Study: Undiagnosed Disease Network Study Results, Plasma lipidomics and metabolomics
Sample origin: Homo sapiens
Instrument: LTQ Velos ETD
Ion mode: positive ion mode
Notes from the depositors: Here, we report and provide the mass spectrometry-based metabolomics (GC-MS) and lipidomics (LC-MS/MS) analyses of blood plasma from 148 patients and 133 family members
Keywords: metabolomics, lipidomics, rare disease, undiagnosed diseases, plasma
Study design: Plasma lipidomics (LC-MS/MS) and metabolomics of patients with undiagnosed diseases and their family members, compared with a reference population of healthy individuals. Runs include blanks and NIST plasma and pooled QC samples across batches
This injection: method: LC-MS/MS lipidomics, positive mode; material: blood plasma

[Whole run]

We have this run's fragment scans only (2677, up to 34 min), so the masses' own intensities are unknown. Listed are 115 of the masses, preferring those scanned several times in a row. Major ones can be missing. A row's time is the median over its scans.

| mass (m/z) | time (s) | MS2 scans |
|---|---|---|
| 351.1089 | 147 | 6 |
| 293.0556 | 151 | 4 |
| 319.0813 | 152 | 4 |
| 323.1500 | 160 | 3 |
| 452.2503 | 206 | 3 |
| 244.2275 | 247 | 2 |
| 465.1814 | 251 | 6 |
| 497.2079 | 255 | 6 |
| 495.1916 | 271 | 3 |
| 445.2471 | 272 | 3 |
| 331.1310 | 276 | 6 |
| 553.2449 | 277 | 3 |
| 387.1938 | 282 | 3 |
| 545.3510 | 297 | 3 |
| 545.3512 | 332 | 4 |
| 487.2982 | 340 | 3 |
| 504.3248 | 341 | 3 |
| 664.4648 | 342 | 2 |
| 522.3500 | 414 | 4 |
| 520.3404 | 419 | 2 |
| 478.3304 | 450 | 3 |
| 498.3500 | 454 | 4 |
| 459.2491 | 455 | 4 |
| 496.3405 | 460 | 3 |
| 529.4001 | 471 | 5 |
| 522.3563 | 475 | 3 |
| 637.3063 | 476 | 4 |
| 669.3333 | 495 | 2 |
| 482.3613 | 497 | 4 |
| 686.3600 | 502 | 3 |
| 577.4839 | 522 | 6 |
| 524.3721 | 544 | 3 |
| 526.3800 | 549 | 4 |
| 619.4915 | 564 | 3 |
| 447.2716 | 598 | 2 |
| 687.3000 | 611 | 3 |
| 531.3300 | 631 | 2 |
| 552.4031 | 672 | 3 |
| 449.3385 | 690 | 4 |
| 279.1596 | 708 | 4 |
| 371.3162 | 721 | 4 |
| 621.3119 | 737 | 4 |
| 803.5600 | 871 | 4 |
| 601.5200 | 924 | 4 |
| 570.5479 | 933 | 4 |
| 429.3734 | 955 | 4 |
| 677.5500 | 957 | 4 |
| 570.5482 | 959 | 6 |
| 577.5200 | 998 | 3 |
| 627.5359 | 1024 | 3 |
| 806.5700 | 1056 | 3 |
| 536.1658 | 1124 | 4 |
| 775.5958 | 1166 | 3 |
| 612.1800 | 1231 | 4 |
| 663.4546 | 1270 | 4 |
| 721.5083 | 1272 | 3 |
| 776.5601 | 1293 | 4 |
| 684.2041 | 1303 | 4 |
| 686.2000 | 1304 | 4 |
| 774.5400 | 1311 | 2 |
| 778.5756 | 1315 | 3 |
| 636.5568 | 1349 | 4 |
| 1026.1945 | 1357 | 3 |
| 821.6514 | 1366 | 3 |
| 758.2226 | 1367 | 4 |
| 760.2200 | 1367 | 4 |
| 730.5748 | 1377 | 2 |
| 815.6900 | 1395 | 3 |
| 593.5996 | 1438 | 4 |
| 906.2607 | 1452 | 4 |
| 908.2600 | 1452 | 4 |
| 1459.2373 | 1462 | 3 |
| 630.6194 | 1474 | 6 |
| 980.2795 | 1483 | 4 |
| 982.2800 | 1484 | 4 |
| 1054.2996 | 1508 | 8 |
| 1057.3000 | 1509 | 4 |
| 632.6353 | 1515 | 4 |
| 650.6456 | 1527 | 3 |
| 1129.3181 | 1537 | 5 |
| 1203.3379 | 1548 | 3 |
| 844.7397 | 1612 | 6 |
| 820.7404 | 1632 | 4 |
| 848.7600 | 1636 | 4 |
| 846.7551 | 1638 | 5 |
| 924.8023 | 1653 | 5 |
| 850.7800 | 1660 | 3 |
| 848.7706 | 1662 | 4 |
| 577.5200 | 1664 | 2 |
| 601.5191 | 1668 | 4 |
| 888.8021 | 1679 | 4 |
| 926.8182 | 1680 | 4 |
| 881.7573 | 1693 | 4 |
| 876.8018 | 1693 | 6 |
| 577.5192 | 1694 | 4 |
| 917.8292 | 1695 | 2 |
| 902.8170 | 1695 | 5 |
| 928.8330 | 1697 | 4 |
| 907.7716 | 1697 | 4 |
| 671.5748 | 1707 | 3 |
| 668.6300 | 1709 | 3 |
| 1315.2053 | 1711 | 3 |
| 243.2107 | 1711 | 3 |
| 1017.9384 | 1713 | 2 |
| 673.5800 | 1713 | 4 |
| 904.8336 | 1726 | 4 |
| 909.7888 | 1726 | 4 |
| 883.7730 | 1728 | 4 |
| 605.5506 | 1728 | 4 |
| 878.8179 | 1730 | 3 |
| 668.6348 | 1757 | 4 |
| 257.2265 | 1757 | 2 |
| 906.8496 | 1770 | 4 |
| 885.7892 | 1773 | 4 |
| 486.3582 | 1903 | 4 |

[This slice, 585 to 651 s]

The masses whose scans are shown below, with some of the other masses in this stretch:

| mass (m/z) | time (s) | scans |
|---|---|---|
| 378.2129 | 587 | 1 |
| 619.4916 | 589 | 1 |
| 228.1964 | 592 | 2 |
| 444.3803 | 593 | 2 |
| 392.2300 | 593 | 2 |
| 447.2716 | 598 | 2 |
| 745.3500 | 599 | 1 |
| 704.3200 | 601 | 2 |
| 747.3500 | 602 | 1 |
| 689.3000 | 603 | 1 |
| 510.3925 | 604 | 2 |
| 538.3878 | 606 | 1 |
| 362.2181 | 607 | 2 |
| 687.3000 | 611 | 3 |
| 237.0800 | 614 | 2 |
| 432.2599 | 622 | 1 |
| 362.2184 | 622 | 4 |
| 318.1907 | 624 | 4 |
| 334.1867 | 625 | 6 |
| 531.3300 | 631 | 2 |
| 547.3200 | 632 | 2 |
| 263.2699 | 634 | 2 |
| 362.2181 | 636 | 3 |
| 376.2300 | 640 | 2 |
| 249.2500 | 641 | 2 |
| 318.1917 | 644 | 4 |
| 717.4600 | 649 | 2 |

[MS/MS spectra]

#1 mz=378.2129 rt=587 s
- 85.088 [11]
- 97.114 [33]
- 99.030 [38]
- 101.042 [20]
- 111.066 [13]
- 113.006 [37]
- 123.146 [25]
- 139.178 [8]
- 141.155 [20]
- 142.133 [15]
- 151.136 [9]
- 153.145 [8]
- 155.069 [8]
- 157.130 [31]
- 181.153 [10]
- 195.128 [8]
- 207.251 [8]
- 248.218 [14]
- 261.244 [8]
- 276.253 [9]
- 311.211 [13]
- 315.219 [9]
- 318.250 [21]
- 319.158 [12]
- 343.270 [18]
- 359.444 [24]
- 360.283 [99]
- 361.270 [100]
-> Ion formula probably C17H32NO8+. This scan alone may not settle the call. Much of the strong signal is not assigned to this ion.

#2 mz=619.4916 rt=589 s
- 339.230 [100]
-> Ion formula probably C36H68NaO6+. This scan alone may not settle the call.

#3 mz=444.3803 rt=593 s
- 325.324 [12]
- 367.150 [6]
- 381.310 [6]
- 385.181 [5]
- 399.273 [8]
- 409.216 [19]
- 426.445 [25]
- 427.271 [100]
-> Ion formula probably C24H50N3O4+. This scan alone may not settle the call. Much of the strong signal is not assigned to this ion.

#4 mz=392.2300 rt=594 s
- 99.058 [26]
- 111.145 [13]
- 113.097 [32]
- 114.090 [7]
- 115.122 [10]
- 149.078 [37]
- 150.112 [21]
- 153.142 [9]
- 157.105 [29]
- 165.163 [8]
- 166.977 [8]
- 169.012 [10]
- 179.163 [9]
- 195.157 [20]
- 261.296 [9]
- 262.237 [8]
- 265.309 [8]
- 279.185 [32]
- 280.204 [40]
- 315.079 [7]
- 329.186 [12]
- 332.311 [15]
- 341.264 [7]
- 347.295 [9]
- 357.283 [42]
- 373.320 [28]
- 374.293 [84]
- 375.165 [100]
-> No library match. No confident formula. Low-mass fragments fit 150.112 C6H16NO3+, 113.097 C7H13O+.

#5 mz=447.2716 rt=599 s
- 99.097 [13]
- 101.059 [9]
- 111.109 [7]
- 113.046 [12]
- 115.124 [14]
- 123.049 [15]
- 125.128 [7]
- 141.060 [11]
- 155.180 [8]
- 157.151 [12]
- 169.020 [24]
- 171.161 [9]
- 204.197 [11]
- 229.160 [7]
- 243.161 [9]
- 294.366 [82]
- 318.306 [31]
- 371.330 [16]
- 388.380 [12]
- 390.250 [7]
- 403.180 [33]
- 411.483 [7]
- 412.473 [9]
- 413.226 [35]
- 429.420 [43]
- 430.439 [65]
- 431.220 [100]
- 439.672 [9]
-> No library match. No confident formula. Low-mass fragments fit 155.180 C11H23+, 115.124 C6H15N2+.

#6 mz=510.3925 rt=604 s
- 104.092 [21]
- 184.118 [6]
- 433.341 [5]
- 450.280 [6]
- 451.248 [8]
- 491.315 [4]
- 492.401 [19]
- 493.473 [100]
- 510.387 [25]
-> The ion is C26H57NO6P+. This scan alone may not settle the call. Much of the strong signal is not assigned to this ion.

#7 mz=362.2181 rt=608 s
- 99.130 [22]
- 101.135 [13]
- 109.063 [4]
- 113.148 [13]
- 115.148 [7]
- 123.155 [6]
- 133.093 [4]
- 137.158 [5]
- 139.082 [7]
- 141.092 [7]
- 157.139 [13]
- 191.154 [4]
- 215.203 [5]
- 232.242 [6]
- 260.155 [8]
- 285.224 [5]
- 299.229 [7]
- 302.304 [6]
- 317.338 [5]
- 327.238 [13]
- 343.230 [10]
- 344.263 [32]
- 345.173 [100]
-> The ion is C17H32NO7+. This scan alone may not settle the call. Much of the strong signal is not assigned to this ion.

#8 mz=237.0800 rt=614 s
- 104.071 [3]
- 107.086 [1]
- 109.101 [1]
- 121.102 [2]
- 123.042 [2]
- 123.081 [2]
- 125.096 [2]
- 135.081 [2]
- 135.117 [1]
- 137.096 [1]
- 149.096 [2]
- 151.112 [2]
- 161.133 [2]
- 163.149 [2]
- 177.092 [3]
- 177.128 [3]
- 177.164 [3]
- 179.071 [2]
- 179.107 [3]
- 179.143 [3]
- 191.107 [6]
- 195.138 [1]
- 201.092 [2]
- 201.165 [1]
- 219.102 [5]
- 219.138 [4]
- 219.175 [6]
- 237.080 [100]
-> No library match. No confident formula. Low-mass fragments fit 149.096 C10H13O+, 135.081 C9H11O+, 125.096 C8H13O+, 123.081 C8H11O+, 121.102 C9H13+, 109.101 C8H13+, 107.086 C8H11+.

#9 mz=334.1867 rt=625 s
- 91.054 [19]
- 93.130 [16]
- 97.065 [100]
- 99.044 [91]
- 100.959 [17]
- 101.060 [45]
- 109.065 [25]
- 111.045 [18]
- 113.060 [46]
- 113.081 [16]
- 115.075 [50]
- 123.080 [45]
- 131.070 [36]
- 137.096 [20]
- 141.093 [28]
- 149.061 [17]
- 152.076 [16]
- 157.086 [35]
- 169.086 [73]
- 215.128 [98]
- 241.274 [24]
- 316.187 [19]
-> Ion formula probably C15H28NO7+. The call may need more than this one scan.
Annotated peaks:
m/z 215.128 C11H19O4+
m/z 169.086 C9H13O3+
m/z 157.086 C8H13O3+
m/z 149.061 C9H9O2+
m/z 137.096 C9H13O+
m/z 131.070 C6H11O3+
m/z 123.080 C8H11O+
m/z 115.075 C6H11O2+
m/z 113.060 C6H9O2+
m/z 111.045 C6H7O2+
m/z 109.065 C7H9O+
m/z 101.060 C5H9O2+
m/z 99.044 C5H7O2+
m/z 97.065 C6H9O+
m/z 91.054 C7H7+

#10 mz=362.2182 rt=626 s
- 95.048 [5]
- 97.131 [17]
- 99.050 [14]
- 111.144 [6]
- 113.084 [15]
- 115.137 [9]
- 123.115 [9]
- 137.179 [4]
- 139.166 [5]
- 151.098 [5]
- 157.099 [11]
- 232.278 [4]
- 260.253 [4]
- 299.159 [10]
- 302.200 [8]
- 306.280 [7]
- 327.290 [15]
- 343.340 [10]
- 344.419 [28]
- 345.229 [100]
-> The ion is C17H32NO7+. This scan alone may not settle the call. Much of the strong signal is not assigned to this ion.

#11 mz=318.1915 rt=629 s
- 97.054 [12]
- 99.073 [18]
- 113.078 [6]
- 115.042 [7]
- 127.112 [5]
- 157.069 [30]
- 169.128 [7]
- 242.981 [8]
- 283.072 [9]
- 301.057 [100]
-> The ion is C15H28NO6+. This scan alone may not settle the call. Much of the strong signal is not assigned to this ion.

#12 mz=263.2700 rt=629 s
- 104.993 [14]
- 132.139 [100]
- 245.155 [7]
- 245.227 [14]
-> Ion formula probably C14H35N2O2+.
Annotated peaks:
m/z 132.139 C7H18NO+

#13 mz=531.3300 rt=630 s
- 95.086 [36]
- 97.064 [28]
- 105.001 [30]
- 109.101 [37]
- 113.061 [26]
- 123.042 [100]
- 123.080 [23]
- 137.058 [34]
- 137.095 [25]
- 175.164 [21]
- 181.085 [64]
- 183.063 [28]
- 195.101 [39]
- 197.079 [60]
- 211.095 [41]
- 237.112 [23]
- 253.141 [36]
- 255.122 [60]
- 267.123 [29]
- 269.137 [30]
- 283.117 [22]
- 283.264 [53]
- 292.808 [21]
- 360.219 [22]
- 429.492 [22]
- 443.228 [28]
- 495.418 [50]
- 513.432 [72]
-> Ion formula probably C29H48NaO7+.
Annotated peaks:
m/z 283.264 C18H35O2+
m/z 283.117 C14H19O6+
m/z 269.137 C12H22NaO5+
m/z 267.123 C14H19O5+
m/z 255.122 C13H19O5+
m/z 253.141 C12H22NaO4+
m/z 237.112 C13H17O4+
m/z 211.095 C9H16NaO4+
m/z 197.079 C8H14NaO4+
m/z 183.063 C7H12NaO4+
m/z 181.085 C8H14NaO3+
m/z 137.095 C7H14NaO+
m/z 137.058 C6H10NaO2+
m/z 123.080 C8H11O+
m/z 123.042 C5H8NaO2+
m/z 109.101 C8H13+
m/z 97.064 C6H9O+
m/z 95.086 C7H11+

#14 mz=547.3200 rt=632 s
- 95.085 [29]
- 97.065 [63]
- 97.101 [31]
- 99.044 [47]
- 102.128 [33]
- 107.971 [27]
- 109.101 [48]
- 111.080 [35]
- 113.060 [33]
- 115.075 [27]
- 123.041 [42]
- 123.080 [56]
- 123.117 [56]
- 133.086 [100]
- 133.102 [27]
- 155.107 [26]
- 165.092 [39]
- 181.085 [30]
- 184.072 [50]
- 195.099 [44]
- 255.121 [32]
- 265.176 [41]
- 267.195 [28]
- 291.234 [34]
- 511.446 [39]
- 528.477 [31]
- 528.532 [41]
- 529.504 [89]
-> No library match. No confident formula. Low-mass fragments fit 165.092 C10H13O2+, 155.107 C9H15O2+, 133.086 C6H13O3+, 123.117 C9H15+, 113.060 C6H9O2+, 109.101 C8H13+, 102.128 C6H16N+, 97.101 C7H13+, 97.065 C6H9O+, 95.085 C7H11+. Possible markers: 133.086 (polyethylene glycol unit).

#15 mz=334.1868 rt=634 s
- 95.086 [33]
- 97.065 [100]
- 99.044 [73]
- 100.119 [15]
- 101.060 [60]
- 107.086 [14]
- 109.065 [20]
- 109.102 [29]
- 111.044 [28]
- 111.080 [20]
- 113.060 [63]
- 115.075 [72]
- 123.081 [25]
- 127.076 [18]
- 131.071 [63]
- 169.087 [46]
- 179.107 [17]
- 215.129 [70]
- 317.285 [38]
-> Ion formula probably C15H28NO7+. The call may need more than this one scan.
Annotated peaks:
m/z 215.129 C11H19O4+
m/z 179.107 C11H15O2+
m/z 169.087 C9H13O3+
m/z 131.071 C6H11O3+
m/z 127.076 C7H11O2+
m/z 123.081 C8H11O+
m/z 115.075 C6H11O2+
m/z 113.060 C6H9O2+
m/z 111.080 C7H11O+
m/z 111.044 C6H7O2+
m/z 109.102 C8H13+
m/z 109.065 C7H9O+
m/z 107.086 C8H11+
m/z 101.060 C5H9O2+
m/z 99.044 C5H7O2+
m/z 97.065 C6H9O+
m/z 95.086 C7H11+

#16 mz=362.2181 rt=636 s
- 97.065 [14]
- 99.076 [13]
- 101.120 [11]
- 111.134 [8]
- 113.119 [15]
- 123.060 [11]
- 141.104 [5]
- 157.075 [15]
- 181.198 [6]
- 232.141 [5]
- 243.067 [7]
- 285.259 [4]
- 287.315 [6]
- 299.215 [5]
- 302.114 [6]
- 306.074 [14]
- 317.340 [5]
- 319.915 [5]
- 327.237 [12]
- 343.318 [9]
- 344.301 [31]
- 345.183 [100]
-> The ion is C17H32NO7+. This scan alone may not settle the call. Much of the strong signal is not assigned to this ion.

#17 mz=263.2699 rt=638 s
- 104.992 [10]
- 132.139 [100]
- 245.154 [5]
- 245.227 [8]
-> Ion formula probably C14H35N2O2+.
Annotated peaks:
m/z 132.139 C7H18NO+

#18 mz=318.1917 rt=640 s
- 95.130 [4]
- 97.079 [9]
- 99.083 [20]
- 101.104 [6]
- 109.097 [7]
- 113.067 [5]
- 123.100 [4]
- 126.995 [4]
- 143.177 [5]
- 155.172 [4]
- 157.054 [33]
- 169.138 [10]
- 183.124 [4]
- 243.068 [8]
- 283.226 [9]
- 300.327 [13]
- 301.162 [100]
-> The ion is C15H28NO6+. This scan alone may not settle the call.

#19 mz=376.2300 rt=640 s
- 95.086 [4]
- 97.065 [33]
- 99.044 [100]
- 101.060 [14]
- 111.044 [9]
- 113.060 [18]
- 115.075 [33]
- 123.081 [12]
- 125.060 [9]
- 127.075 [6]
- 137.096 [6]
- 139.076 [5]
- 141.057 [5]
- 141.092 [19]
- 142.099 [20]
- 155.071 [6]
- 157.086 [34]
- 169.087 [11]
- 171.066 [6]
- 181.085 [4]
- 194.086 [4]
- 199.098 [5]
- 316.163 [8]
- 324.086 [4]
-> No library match. Ranked ion formulas (unconfirmed): C16H35NNaO7+ 0.78. Top candidate: [M+Na]+ of C16H35NO7. Assuming C16H35NNaO7+: fragment formulas: 181.085 C10H13O3+, 171.066 C8H11O4+, 169.087 C9H13O3+, 157.086 C8H13O3+, 155.071 C8H11O3+, 141.092 C8H13O2+, 139.076 C8H11O2+, 137.096 C9H13O+, 127.075 C7H11O2+, 125.060 C7H9O2+, 123.081 C8H11O+, 115.075 C6H11O2+, 113.060 C6H9O2+, 111.044 C6H7O2+, 101.060 C5H9O2+, 99.044 C5H7O2+, 97.065 C6H9O+, 95.086 C7H11+.

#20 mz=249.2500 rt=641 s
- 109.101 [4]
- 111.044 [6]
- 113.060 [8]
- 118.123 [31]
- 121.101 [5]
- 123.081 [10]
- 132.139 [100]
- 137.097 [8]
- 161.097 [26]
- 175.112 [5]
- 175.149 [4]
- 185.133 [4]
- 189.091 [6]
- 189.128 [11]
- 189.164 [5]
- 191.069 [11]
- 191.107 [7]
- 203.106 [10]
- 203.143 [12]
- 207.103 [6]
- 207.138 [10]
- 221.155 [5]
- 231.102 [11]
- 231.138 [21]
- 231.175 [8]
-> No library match. No confident formula.

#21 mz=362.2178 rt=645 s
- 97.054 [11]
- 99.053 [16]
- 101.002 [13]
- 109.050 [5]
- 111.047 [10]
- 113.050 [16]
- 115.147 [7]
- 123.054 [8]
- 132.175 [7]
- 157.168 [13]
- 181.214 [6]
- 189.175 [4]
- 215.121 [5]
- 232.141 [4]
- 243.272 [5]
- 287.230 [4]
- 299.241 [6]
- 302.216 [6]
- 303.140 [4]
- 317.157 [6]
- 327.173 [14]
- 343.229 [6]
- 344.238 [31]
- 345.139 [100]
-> The ion is C17H32NO7+. This scan alone may not settle the call. Much of the strong signal is not assigned to this ion.

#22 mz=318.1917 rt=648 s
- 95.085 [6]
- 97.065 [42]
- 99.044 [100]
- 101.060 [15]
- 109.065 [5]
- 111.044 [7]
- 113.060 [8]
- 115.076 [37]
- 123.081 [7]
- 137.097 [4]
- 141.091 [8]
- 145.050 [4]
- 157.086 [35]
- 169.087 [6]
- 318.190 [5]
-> C15H28NO6+; most likely C15H24O6 as [M+NH4]+. No structure assigned.
Chance of each structure for C15H24O6 [M+NH4]+:
CC=COC1C(C2COC(C)(C)O2)OC2OC(C)(C)OC21 0.11
other 0.89
Annotated peaks:
m/z 318.190 precursor
m/z 169.087 C9H13O3+
m/z 157.086 C8H13O3+
m/z 145.050 C6H9O4+
m/z 141.091 C8H13O2+
m/z 137.097 C9H13O+
m/z 123.081 C8H11O+
m/z 115.076 C6H11O2+
m/z 113.060 C6H9O2+
m/z 111.044 C6H7O2+
m/z 109.065 C7H9O+
m/z 101.060 C5H9O2+
m/z 99.044 C5H7O2+
m/z 97.065 C6H9O+
m/z 95.085 C7H11+

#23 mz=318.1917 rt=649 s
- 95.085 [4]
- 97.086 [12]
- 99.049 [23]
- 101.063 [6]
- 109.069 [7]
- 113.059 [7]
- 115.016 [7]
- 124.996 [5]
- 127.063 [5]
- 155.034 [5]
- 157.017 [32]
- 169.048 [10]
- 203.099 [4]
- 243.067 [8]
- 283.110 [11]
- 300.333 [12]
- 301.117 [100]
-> The ion is C15H28NO6+. This scan alone may not settle the call. Much of the strong signal is not assigned to this ion.

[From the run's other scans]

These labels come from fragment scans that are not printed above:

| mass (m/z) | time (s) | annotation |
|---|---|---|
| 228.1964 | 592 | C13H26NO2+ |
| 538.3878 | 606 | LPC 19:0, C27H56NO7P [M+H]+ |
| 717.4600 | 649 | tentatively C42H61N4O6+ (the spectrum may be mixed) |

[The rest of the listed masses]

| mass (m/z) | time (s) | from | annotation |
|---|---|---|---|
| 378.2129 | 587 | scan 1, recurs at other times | tentatively C17H32NO8+ (the spectrum may be mixed) (perhaps background, or a peak's tail) |
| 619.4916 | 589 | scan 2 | tentatively C36H68NaO6+ |
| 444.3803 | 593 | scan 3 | tentatively C24H50N3O4+ (the spectrum may be mixed) |
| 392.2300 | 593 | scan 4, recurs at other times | unknown (perhaps background, or a peak's tail) |
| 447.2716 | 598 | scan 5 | unknown |
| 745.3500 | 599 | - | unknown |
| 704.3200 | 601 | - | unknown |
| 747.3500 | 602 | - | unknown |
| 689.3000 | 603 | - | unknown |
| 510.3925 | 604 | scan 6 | probably C26H57NO6P+ (the spectrum may be mixed) |
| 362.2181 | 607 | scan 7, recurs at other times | probably C17H32NO7+ (the spectrum may be mixed) (perhaps background, or a peak's tail) |
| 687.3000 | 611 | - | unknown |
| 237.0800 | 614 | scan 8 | unknown |
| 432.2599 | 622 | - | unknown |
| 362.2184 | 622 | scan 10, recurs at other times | probably C17H32NO7+ (the spectrum may be mixed) (perhaps background, or a peak's tail) |
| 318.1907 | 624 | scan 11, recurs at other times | probably C15H28NO6+ (the spectrum may be mixed) (perhaps background, or a peak's tail) |
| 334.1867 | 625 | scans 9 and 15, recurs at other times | tentatively C15H28NO7+ (perhaps background, or a peak's tail) |
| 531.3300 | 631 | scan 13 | tentatively C29H48NaO7+ |
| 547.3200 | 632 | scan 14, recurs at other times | unknown (perhaps background, or a peak's tail) |
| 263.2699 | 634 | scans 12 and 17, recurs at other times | tentatively C14H35N2O2+ (perhaps background, or a peak's tail) |
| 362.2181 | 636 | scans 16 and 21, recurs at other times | probably C17H32NO7+ (the spectrum may be mixed) (perhaps background, or a peak's tail) |
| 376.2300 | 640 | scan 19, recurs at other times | unknown (perhaps background, or a peak's tail) |
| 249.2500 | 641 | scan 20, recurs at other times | unknown (perhaps background, or a peak's tail) |
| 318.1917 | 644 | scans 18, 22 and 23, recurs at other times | probably C15H24O6 [M+NH4]+ (perhaps background, or a peak's tail) |